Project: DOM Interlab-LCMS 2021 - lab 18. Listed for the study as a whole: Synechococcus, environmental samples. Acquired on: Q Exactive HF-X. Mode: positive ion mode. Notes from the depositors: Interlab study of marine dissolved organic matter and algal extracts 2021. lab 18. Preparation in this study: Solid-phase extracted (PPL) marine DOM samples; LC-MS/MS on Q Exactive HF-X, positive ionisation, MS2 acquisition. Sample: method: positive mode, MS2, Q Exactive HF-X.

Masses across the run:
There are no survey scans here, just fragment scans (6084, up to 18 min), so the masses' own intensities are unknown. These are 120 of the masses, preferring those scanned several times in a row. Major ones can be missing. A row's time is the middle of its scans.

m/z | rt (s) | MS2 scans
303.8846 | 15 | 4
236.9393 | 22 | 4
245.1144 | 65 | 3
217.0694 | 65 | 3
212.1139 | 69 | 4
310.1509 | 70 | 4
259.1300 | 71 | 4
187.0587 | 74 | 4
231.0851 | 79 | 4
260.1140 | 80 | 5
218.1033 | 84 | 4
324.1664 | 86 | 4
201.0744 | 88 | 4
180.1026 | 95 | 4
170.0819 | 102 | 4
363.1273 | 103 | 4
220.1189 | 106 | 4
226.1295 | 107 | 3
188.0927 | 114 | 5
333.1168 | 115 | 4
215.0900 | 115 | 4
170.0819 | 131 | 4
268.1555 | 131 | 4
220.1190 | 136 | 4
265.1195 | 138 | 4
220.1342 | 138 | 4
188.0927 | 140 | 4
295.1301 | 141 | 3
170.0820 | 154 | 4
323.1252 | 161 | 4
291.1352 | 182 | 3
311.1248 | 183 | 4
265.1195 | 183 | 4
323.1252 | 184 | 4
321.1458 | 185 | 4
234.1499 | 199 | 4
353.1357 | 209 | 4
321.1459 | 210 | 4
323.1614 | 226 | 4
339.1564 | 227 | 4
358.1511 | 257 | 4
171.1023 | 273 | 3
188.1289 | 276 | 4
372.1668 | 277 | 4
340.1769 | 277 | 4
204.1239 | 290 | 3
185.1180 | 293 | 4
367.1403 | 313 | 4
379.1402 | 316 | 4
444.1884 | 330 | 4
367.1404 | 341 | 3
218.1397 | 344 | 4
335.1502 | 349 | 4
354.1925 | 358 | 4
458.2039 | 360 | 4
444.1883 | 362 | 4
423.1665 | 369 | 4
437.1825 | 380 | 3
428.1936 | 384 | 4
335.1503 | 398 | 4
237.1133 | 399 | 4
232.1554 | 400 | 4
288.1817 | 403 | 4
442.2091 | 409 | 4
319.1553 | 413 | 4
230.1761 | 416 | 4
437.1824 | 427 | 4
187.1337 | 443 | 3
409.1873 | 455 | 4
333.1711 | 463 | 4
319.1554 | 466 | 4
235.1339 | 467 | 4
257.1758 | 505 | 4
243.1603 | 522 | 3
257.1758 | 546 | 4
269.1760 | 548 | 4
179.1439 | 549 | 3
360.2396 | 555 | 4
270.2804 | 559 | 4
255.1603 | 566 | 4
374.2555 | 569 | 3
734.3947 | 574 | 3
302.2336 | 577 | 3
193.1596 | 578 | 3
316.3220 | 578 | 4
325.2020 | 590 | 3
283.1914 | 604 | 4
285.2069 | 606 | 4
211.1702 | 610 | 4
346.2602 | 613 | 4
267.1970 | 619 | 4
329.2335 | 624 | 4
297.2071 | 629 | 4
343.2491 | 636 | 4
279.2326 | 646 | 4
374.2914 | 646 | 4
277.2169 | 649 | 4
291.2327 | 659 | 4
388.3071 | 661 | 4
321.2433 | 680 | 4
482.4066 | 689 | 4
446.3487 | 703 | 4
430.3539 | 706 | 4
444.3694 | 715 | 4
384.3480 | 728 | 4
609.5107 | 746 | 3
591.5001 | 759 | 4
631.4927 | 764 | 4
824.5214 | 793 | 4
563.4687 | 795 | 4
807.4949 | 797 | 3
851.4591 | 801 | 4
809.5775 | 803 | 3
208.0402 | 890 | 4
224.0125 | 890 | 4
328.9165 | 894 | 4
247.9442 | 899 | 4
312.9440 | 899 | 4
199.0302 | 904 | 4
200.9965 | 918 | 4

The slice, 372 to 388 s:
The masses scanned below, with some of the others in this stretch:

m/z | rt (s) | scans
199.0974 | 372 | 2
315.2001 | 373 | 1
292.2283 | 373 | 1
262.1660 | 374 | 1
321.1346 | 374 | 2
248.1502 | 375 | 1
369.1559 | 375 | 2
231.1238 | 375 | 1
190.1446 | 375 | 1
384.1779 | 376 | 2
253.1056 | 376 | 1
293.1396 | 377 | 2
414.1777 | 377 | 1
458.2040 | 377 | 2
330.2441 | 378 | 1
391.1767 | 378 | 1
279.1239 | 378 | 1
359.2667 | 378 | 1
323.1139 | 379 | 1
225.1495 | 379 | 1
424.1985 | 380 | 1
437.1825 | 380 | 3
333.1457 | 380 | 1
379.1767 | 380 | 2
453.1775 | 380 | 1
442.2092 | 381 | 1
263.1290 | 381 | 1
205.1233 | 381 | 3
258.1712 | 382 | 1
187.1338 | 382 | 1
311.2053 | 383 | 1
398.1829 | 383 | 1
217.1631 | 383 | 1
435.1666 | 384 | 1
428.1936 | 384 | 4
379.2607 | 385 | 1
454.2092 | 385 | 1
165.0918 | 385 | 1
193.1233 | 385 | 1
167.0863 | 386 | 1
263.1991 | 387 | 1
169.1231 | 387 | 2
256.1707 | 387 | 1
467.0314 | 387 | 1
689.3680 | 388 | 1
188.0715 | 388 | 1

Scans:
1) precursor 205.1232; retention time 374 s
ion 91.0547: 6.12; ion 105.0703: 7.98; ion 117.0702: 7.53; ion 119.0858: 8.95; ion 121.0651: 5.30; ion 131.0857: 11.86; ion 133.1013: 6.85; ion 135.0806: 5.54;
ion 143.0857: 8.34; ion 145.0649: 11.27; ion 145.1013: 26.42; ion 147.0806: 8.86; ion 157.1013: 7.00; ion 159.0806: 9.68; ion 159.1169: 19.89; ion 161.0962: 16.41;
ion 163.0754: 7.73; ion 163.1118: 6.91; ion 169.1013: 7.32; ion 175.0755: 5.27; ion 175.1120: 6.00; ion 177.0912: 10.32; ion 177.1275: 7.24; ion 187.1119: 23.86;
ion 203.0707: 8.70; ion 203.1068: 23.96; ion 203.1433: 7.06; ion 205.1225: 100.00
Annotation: Ion formula C13H17O2+; adduct and structure open. (p = 1.00).
Peak formulas, by exact mass: m/z 91.0547 C7H7+; m/z 105.0703 C8H9+; m/z 117.0702 C9H9+; m/z 119.0858 C9H11+; m/z 121.0651 C8H9O+; m/z 131.0857 C10H11+; m/z 133.1013 C10H13+; m/z 135.0806 C9H11O+; m/z 143.0857 C11H11+; m/z 145.0649 C10H9O+; m/z 145.1013 C11H13+; m/z 147.0806 C10H11O+; m/z 157.1013 C12H13+; m/z 159.0806 C11H11O+; m/z 159.1169 C12H15+; m/z 161.0962 C11H13O+; m/z 163.0754 C10H11O2+; m/z 163.1118 C11H15O+; m/z 169.1013 C13H13+; m/z 175.0755 C11H11O2+; m/z 175.1120 C12H15O+; m/z 177.0912 C11H13O2+; m/z 177.1275 C12H17O+; m/z 187.1119 C13H15O+; m/z 205.1225 precursor

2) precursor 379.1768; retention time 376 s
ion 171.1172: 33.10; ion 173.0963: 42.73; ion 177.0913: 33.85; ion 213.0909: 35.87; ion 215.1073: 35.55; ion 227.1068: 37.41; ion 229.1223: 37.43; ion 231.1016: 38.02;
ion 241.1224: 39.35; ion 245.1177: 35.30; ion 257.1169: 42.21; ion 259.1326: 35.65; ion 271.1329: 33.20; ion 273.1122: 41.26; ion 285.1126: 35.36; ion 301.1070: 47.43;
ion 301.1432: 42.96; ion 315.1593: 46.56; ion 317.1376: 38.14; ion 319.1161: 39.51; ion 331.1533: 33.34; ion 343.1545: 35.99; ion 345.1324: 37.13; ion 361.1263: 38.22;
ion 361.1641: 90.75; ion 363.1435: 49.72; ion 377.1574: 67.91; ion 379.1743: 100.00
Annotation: C20H27O7+; most likely C20H26O7 as [M+H]+. No structure assigned. (p = 0.93).
Chance of each structure for C20H26O7 [M+H]+: Chaparrinone, CC1=CC(=O)C(O)C2(C)C1CC1OC(=O)CC3C(C)C(O)C4(O)OCC13C42 10%; CC12CCC3C(=CC4OC(=O)C5(C)C4C34CCC5(O)OC4)C1(O)OCC2O 4%; CC1COC23C4=CC(C(C)O)C2(C1)OC(=O)C3C1(O)OC(C)(CC1C)C4=O 3%; not listed 83%
Peak formulas, by exact mass: m/z 171.1172 C13H15+; m/z 173.0963 C12H13O+; m/z 177.0913 C11H13O2+; m/z 213.0909 C14H13O2+; m/z 215.1073 C14H15O2+; m/z 227.1068 C15H15O2+; m/z 229.1223 C15H17O2+; m/z 231.1016 C14H15O3+; m/z 241.1224 C16H17O2+; m/z 245.1177 C15H17O3+; m/z 257.1169 C16H17O3+; m/z 259.1326 C16H19O3+; m/z 271.1329 C17H19O3+; m/z 273.1122 C16H17O4+; m/z 285.1126 C17H17O4+; m/z 301.1070 C17H17O5+; m/z 301.1432 C18H21O4+; m/z 315.1593 C19H23O4+; m/z 343.1545 C20H23O5+; m/z 361.1641 C20H25O6+; m/z 363.1435 C19H23O7+; m/z 379.1743 precursor

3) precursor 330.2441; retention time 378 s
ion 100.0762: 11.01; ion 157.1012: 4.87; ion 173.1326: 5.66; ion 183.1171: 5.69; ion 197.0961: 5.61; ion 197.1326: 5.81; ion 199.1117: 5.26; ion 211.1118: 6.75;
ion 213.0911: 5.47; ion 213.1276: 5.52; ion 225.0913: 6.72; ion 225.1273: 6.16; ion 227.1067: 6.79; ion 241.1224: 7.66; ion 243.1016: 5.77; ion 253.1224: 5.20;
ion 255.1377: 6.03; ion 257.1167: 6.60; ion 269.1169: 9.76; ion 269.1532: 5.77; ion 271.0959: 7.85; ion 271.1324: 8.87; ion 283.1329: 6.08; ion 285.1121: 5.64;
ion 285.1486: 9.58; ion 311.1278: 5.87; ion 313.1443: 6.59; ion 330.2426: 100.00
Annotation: Ion formula probably C21H32NO2+.

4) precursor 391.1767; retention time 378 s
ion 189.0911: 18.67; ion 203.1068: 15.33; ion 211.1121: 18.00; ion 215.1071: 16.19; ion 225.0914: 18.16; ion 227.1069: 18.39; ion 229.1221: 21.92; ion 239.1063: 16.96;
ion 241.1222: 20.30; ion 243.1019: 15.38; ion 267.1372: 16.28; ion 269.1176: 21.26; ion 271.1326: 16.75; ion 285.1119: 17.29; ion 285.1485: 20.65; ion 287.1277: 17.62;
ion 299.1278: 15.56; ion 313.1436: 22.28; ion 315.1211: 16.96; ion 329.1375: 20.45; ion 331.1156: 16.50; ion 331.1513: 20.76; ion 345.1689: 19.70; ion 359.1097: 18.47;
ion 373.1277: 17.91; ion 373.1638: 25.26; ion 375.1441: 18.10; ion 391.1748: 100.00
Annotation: C21H27O7+; most likely C21H26O7 as [M+H]+. No structure assigned. (p = 0.94).
Chance of each structure for C21H26O7 [M+H]+: Salvinorin B, COC(=O)C1CC(O)C(=O)C2C1(C)CCC1C(=O)OC(c3ccoc3)CC12C 6%; COC1=CC(O)C2CC3OC(=O)CC4C(C)=C(OC)C(=O)C(C2(C)C1=O)C34C 5%; not listed 89%
Peak formulas, by exact mass: m/z 189.0911 C12H13O2+; m/z 203.1068 C13H15O2+; m/z 211.1121 C15H15O+; m/z 215.1071 C14H15O2+; m/z 225.0914 C15H13O2+; m/z 227.1069 C15H15O2+; m/z 229.1221 C15H17O2+; m/z 239.1063 C16H15O2+; m/z 241.1222 C16H17O2+; m/z 243.1019 C15H15O3+; m/z 269.1176 C17H17O3+; m/z 271.1326 C17H19O3+; m/z 285.1119 C17H17O4+; m/z 285.1485 C18H21O3+; m/z 287.1277 C17H19O4+; m/z 299.1278 C18H19O4+; m/z 313.1436 C19H21O4+; m/z 373.1638 C21H25O6+; m/z 375.1441 C20H23O7+; m/z 391.1748 precursor

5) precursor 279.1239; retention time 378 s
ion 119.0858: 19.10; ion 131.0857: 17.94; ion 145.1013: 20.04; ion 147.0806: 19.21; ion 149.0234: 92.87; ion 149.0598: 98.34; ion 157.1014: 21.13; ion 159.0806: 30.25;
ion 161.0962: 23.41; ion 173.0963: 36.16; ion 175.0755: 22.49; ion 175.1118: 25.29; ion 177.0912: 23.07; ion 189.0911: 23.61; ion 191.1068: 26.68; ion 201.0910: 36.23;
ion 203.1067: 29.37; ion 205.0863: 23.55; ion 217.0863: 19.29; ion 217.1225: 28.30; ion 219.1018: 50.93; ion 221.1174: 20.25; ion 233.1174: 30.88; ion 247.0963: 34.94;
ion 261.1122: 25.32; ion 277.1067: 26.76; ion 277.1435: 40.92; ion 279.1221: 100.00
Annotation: Ion formula C15H19O5+; adduct and structure open. (p = 1.00).
Peak formulas, by exact mass: m/z 119.0858 C9H11+; m/z 131.0857 C10H11+; m/z 145.1013 C11H13+; m/z 147.0806 C10H11O+; m/z 149.0234 C8H5O3+; m/z 149.0598 C9H9O2+; m/z 157.1014 C12H13+; m/z 159.0806 C11H11O+; m/z 161.0962 C11H13O+; m/z 173.0963 C12H13O+; m/z 175.0755 C11H11O2+; m/z 175.1118 C12H15O+; m/z 177.0912 C11H13O2+; m/z 189.0911 C12H13O2+; m/z 191.1068 C12H15O2+; m/z 201.0910 C13H13O2+; m/z 203.1067 C13H15O2+; m/z 205.0863 C12H13O3+; m/z 217.0863 C13H13O3+; m/z 217.1225 C14H17O2+; m/z 219.1018 C13H15O3+; m/z 221.1174 C13H17O3+; m/z 233.1174 C14H17O3+; m/z 247.0963 C14H15O4+; m/z 261.1122 C15H17O4+; m/z 279.1221 precursor

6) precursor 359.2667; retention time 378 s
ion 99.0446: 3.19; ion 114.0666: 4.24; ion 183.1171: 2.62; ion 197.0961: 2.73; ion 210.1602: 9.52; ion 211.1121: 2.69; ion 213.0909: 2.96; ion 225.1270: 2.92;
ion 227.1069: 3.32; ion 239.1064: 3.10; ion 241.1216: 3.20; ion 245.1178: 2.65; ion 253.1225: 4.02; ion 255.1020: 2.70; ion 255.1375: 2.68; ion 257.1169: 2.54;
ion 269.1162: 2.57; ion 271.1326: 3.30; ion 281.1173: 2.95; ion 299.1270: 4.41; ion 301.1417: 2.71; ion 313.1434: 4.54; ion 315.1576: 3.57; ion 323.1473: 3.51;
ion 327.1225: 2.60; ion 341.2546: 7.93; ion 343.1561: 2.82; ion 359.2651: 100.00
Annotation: Ion formula probably C17H35N4O4+.

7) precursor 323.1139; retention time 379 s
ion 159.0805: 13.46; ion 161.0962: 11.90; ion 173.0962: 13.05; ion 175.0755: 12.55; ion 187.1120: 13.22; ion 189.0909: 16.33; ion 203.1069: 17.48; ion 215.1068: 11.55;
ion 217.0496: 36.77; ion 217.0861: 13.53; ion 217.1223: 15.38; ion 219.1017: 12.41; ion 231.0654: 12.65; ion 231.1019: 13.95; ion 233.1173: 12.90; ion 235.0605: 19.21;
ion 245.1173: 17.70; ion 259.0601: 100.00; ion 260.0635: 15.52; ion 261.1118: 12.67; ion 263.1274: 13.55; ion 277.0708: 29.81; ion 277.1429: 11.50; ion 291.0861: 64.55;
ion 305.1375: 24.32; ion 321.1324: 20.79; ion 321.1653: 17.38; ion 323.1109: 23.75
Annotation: C16H19O7+; most likely C16H18O7 as [M+H]+. No structure assigned. (p = 0.96).
Peak formulas, by exact mass: m/z 159.0805 C11H11O+; m/z 161.0962 C11H13O+; m/z 173.0962 C12H13O+; m/z 175.0755 C11H11O2+; m/z 187.1120 C13H15O+; m/z 189.0909 C12H13O2+; m/z 203.1069 C13H15O2+; m/z 215.1068 C14H15O2+; m/z 217.0496 C12H9O4+; m/z 217.0861 C13H13O3+; m/z 217.1223 C14H17O2+; m/z 219.1017 C13H15O3+; m/z 231.0654 C13H11O4+; m/z 231.1019 C14H15O3+; m/z 233.1173 C14H17O3+; m/z 235.0605 C12H11O5+; m/z 245.1173 C15H17O3+; m/z 259.0601 C14H11O5+; m/z 261.1118 C15H17O4+; m/z 277.0708 C14H13O6+; m/z 291.0861 C15H15O6+; m/z 323.1109 precursor

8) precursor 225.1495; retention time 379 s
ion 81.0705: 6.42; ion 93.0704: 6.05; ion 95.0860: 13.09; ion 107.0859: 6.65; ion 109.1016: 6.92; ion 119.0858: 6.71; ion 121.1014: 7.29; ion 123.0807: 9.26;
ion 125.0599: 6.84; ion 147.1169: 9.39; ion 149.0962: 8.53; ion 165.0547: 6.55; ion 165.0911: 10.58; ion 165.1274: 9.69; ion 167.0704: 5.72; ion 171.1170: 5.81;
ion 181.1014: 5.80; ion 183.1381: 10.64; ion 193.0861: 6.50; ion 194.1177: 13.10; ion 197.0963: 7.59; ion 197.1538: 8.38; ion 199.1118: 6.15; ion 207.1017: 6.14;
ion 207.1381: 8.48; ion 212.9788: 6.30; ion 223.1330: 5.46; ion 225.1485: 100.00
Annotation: C13H21O3+; most likely C13H20O3 as [M+H]+. No structure assigned. (p = 0.92).
Peak formulas, by exact mass: m/z 81.0705 C6H9+; m/z 93.0704 C7H9+; m/z 95.0860 C7H11+; m/z 107.0859 C8H11+; m/z 109.1016 C8H13+; m/z 119.0858 C9H11+; m/z 121.1014 C9H13+; m/z 123.0807 C8H11O+; m/z 125.0599 C7H9O2+; m/z 147.1169 C11H15+; m/z 149.0962 C10H13O+; m/z 165.0911 C10H13O2+; m/z 165.1274 C11H17O+; m/z 167.0704 C9H11O3+; m/z 171.1170 C13H15+; m/z 183.1381 C11H19O2+; m/z 197.1538 C12H21O2+; m/z 207.1381 C13H19O2+; m/z 225.1485 precursor

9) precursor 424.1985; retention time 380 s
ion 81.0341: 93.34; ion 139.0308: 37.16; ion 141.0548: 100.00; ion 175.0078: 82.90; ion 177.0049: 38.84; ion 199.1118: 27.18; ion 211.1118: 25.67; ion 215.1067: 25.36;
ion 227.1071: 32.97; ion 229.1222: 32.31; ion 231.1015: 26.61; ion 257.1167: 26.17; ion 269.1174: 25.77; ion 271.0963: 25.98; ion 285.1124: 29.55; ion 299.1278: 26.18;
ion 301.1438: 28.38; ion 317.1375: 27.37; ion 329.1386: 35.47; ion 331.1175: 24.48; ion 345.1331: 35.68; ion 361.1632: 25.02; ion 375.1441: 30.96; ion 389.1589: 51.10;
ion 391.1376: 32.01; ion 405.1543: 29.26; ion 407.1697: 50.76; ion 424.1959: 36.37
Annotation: Ion formula probably C21H30NO8+. (p = 0.57).
Peak formulas, by exact mass: m/z 81.0341 C5H5O+; m/z 141.0548 C7H9O3+; m/z 199.1118 C14H15O+; m/z 211.1118 C15H15O+; m/z 215.1067 C14H15O2+; m/z 227.1071 C15H15O2+; m/z 229.1222 C15H17O2+; m/z 231.1015 C14H15O3+; m/z 257.1167 C16H17O3+; m/z 299.1278 C18H19O4+; m/z 301.1438 C18H21O4+; m/z 329.1386 C19H21O5+; m/z 331.1175 C18H19O6+; m/z 345.1331 C19H21O6+; m/z 375.1441 C20H23O7+; m/z 389.1589 C21H25O7+; m/z 407.1697 C21H27O8+; m/z 424.1959 precursor

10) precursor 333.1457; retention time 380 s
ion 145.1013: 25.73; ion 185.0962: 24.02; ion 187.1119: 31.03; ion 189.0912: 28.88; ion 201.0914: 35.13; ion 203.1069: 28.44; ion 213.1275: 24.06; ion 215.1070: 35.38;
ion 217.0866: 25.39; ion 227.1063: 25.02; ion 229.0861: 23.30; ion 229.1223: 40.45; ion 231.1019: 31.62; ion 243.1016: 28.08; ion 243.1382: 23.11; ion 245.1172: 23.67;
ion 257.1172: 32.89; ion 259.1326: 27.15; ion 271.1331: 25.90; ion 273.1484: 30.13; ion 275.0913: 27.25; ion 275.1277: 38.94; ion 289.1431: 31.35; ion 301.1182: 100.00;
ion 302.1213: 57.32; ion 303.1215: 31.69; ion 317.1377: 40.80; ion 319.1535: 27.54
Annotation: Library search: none. No confident formula. Neutral losses: CH4O to 301.1182. Low-mass fragments fit 145.1013 C11H13+.

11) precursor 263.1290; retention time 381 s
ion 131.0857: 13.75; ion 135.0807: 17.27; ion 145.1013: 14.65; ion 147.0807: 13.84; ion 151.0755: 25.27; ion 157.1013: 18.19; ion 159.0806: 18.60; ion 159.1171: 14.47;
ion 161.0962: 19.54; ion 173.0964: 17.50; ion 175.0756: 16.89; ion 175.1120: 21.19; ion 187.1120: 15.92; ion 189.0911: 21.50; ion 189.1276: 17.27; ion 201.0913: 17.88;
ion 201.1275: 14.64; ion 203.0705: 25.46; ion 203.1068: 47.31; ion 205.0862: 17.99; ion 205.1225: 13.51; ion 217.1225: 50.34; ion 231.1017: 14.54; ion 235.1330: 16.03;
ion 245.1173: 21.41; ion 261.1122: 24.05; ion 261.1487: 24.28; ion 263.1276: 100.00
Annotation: Ion formula C15H19O4+; adduct and structure open. (p = 1.00).
Peak formulas, by exact mass: m/z 131.0857 C10H11+; m/z 135.0807 C9H11O+; m/z 145.1013 C11H13+; m/z 147.0807 C10H11O+; m/z 151.0755 C9H11O2+; m/z 157.1013 C12H13+; m/z 159.0806 C11H11O+; m/z 159.1171 C12H15+; m/z 161.0962 C11H13O+; m/z 173.0964 C12H13O+; m/z 175.0756 C11H11O2+; m/z 175.1120 C12H15O+; m/z 187.1120 C13H15O+; m/z 189.0911 C12H13O2+; m/z 189.1276 C13H17O+; m/z 201.0913 C13H13O2+; m/z 201.1275 C14H17O+; m/z 203.0705 C12H11O3+; m/z 203.1068 C13H15O2+; m/z 205.0862 C12H13O3+; m/z 205.1225 C13H17O2+; m/z 217.1225 C14H17O2+; m/z 231.1017 C14H15O3+; m/z 235.1330 C14H19O3+; m/z 245.1173 C15H17O3+; m/z 263.1276 precursor

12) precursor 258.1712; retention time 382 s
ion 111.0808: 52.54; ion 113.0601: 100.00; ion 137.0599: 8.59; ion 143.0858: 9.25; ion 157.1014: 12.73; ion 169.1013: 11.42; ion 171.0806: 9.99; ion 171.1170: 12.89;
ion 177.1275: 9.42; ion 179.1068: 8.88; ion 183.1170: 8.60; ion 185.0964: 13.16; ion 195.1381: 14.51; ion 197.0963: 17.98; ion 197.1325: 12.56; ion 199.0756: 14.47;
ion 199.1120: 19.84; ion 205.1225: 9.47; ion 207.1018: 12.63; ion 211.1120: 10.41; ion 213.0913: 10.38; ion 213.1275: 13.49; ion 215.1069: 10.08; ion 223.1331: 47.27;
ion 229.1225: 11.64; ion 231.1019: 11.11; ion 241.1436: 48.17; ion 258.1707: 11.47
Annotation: C13H24NO4+; most likely C13H20O4 as [M+NH4]+. No structure assigned. (p = 0.99).
Peak formulas, by exact mass: m/z 111.0808 C7H11O+; m/z 113.0601 C6H9O2+; m/z 137.0599 C8H9O2+; m/z 143.0858 C11H11+; m/z 157.1014 C12H13+; m/z 169.1013 C13H13+; m/z 177.1275 C12H17O+; m/z 179.1068 C11H15O2+; m/z 195.1381 C12H19O2+; m/z 205.1225 C13H17O2+; m/z 223.1331 C13H19O3+; m/z 241.1436 C13H21O4+; m/z 258.1707 precursor

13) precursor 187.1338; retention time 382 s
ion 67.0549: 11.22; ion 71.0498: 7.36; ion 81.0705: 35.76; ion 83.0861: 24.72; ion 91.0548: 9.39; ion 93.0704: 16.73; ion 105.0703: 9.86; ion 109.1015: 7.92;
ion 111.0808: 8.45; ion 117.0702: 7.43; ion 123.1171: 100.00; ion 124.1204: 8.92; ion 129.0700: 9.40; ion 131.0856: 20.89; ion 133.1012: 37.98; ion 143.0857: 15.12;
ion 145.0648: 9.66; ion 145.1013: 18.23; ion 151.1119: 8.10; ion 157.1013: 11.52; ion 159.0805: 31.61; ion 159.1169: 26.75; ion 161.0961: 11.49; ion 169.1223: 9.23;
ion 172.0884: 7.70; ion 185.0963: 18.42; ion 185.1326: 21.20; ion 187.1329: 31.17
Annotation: Ion formula probably C10H19O3+. The call may need more than this one scan. (p = 0.81).
Peak formulas, by exact mass: m/z 67.0549 C5H7+; m/z 71.0498 C4H7O+; m/z 81.0705 C6H9+; m/z 83.0861 C6H11+; m/z 91.0548 C7H7+; m/z 93.0704 C7H9+; m/z 105.0703 C8H9+; m/z 109.1015 C8H13+; m/z 111.0808 C7H11O+; m/z 117.0702 C9H9+; m/z 123.1171 C9H15+; m/z 133.1012 C10H13+; m/z 151.1119 C10H15O+; m/z 169.1223 C10H17O2+; m/z 187.1329 precursor

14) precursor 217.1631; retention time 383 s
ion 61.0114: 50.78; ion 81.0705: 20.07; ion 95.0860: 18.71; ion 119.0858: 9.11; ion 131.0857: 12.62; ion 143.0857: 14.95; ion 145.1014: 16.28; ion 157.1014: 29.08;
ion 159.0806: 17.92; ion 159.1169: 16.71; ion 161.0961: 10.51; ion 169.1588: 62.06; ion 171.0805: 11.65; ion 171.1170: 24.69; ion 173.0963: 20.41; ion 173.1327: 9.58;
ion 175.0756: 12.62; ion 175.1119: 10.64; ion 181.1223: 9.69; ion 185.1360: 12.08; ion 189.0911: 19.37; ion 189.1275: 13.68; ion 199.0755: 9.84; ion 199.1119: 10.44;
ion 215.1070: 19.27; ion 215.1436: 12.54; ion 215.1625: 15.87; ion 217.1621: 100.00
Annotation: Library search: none. No confident formula. Neutral losses: CH4O to 185.1360, CH4S to 169.1588.

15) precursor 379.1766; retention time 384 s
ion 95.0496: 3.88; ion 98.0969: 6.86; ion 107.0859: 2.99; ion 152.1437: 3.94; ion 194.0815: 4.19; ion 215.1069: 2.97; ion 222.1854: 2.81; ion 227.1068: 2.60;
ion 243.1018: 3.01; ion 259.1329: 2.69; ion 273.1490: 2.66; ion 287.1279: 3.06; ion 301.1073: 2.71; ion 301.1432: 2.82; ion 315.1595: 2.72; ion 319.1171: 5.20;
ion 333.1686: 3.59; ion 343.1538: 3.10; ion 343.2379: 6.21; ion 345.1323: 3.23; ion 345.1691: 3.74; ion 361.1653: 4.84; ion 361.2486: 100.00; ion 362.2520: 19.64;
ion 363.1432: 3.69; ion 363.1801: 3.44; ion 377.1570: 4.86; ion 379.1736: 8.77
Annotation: C20H27O7+; most likely C20H26O7 as [M+H]+. No structure assigned.

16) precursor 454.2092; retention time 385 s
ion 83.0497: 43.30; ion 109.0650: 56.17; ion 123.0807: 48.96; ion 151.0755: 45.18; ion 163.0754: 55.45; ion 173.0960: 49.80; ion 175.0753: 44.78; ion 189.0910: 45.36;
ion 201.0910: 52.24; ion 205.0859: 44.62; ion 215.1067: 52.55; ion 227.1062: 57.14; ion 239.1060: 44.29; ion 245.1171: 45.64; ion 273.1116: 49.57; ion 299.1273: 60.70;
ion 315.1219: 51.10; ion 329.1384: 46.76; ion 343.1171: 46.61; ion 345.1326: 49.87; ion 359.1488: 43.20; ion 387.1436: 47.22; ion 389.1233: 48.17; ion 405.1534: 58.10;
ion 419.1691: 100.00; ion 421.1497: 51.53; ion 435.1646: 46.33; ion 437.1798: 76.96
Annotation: Ion formula probably C22H32NO9+. (p = 0.57).
Peak formulas, by exact mass: m/z 83.0497 C5H7O+; m/z 109.0650 C7H9O+; m/z 123.0807 C8H11O+; m/z 151.0755 C9H11O2+; m/z 163.0754 C10H11O2+; m/z 173.0960 C12H13O+; m/z 175.0753 C11H11O2+; m/z 189.0910 C12H13O2+; m/z 201.0910 C13H13O2+; m/z 205.0859 C12H13O3+; m/z 215.1067 C14H15O2+; m/z 227.1062 C15H15O2+; m/z 245.1171 C15H17O3+; m/z 273.1116 C16H17O4+; m/z 329.1384 C19H21O5+; m/z 343.1171 C19H19O6+; m/z 345.1326 C19H21O6+; m/z 359.1488 C20H23O6+; m/z 387.1436 C21H23O7+; m/z 437.1798 C22H29O9+

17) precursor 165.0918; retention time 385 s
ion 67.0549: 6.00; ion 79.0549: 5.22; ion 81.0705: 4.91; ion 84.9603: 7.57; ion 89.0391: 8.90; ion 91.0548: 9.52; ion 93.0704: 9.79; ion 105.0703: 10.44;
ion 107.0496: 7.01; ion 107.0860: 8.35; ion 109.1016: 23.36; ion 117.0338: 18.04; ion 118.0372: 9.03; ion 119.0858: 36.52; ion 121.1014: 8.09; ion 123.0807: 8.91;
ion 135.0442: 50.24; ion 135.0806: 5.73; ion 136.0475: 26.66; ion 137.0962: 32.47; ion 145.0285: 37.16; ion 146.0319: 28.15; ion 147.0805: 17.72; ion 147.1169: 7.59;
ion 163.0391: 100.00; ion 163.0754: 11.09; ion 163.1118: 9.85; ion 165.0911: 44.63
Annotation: Ion formula C10H13O2+; adduct and structure open.

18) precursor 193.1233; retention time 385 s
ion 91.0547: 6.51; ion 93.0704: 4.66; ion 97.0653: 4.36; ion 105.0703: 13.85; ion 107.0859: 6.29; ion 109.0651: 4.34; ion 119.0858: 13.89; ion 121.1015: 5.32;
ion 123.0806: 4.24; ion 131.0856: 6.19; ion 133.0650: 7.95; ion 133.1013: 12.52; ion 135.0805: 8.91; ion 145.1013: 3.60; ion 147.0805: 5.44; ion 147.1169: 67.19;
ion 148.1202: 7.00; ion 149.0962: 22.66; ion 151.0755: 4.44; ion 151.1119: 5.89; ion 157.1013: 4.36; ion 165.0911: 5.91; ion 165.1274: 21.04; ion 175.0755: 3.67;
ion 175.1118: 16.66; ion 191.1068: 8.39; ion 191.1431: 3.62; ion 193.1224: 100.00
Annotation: Ion formula C12H17O2+; adduct and structure open. (p = 1.00).
Peak formulas, by exact mass: m/z 91.0547 C7H7+; m/z 93.0704 C7H9+; m/z 97.0653 C6H9O+; m/z 105.0703 C8H9+; m/z 107.0859 C8H11+; m/z 109.0651 C7H9O+; m/z 119.0858 C9H11+; m/z 121.1015 C9H13+; m/z 123.0806 C8H11O+; m/z 131.0856 C10H11+; m/z 133.0650 C9H9O+; m/z 133.1013 C10H13+; m/z 135.0805 C9H11O+; m/z 145.1013 C11H13+; m/z 147.0805 C10H11O+; m/z 147.1169 C11H15+; m/z 149.0962 C10H13O+; m/z 151.0755 C9H11O2+; m/z 151.1119 C10H15O+; m/z 157.1013 C12H13+; m/z 165.0911 C10H13O2+; m/z 165.1274 C11H17O+; m/z 175.1118 C12H15O+; m/z 193.1224 precursor

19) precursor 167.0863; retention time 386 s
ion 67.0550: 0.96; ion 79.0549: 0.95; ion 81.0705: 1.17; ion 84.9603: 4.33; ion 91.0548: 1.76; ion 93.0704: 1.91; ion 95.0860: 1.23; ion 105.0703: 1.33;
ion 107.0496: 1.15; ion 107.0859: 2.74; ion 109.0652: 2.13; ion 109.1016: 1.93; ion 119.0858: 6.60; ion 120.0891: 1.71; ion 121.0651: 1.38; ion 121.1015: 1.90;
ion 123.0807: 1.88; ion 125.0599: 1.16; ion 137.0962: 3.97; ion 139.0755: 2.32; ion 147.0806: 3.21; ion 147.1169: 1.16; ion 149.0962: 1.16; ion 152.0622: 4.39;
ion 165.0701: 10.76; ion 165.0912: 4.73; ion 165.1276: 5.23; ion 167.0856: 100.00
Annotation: Ion formula probably C13H11+.

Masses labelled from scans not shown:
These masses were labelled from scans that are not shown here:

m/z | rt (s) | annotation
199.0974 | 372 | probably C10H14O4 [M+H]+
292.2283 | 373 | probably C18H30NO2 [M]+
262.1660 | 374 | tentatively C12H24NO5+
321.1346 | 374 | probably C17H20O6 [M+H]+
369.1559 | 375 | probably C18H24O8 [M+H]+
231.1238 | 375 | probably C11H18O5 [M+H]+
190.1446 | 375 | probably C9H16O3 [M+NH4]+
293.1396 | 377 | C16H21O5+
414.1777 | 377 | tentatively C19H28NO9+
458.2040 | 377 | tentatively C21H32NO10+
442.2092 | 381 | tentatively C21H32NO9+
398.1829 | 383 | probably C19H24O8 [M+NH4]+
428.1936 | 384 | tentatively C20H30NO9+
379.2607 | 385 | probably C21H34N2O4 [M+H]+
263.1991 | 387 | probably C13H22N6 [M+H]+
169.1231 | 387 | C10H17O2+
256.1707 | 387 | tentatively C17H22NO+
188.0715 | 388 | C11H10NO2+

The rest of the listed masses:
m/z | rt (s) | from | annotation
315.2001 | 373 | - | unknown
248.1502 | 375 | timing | probably [M+NH4]+ of the molecule that gives 231.1238 (C11H18O5)
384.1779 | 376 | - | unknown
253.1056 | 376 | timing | probably [M+Na]+ of the molecule that gives 231.1238 (C11H18O5)
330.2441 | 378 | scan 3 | tentatively C21H32NO2+
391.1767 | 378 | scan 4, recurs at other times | probably C21H26O7 [M+H]+ (perhaps background, or a peak's tail)
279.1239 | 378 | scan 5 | C15H19O5+
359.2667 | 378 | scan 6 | tentatively C17H35N4O4+
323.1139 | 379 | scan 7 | probably C16H18O7 [M+H]+
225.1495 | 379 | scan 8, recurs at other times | probably C13H20O3 [M+H]+ (perhaps background, or a peak's tail)
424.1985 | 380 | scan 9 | tentatively C21H30NO8+
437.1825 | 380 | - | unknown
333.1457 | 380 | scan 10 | unknown
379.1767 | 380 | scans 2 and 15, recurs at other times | probably C20H26O7 [M+H]+ (perhaps background, or a peak's tail)
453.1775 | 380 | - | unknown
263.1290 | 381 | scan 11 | C15H19O4+
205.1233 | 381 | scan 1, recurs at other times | C13H17O2+ (perhaps background, or a peak's tail)
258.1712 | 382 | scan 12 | probably C13H20O4 [M+NH4]+
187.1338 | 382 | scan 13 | tentatively C10H19O3+
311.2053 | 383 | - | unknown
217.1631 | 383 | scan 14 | unknown
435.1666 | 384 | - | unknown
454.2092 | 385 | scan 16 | tentatively C22H32NO9+
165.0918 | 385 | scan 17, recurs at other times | probably C10H13O2+ (perhaps background, or a peak's tail)
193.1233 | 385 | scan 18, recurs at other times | C12H17O2+ (perhaps background, or a peak's tail)
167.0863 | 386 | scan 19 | tentatively C13H11+
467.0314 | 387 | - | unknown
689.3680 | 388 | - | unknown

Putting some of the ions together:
- At 375 s, 3 masses probably come from one molecule, C11H18O5: 231.1238 [M+H]+, 253.1056 [M+Na]+ and 248.1502 [M+NH4]+.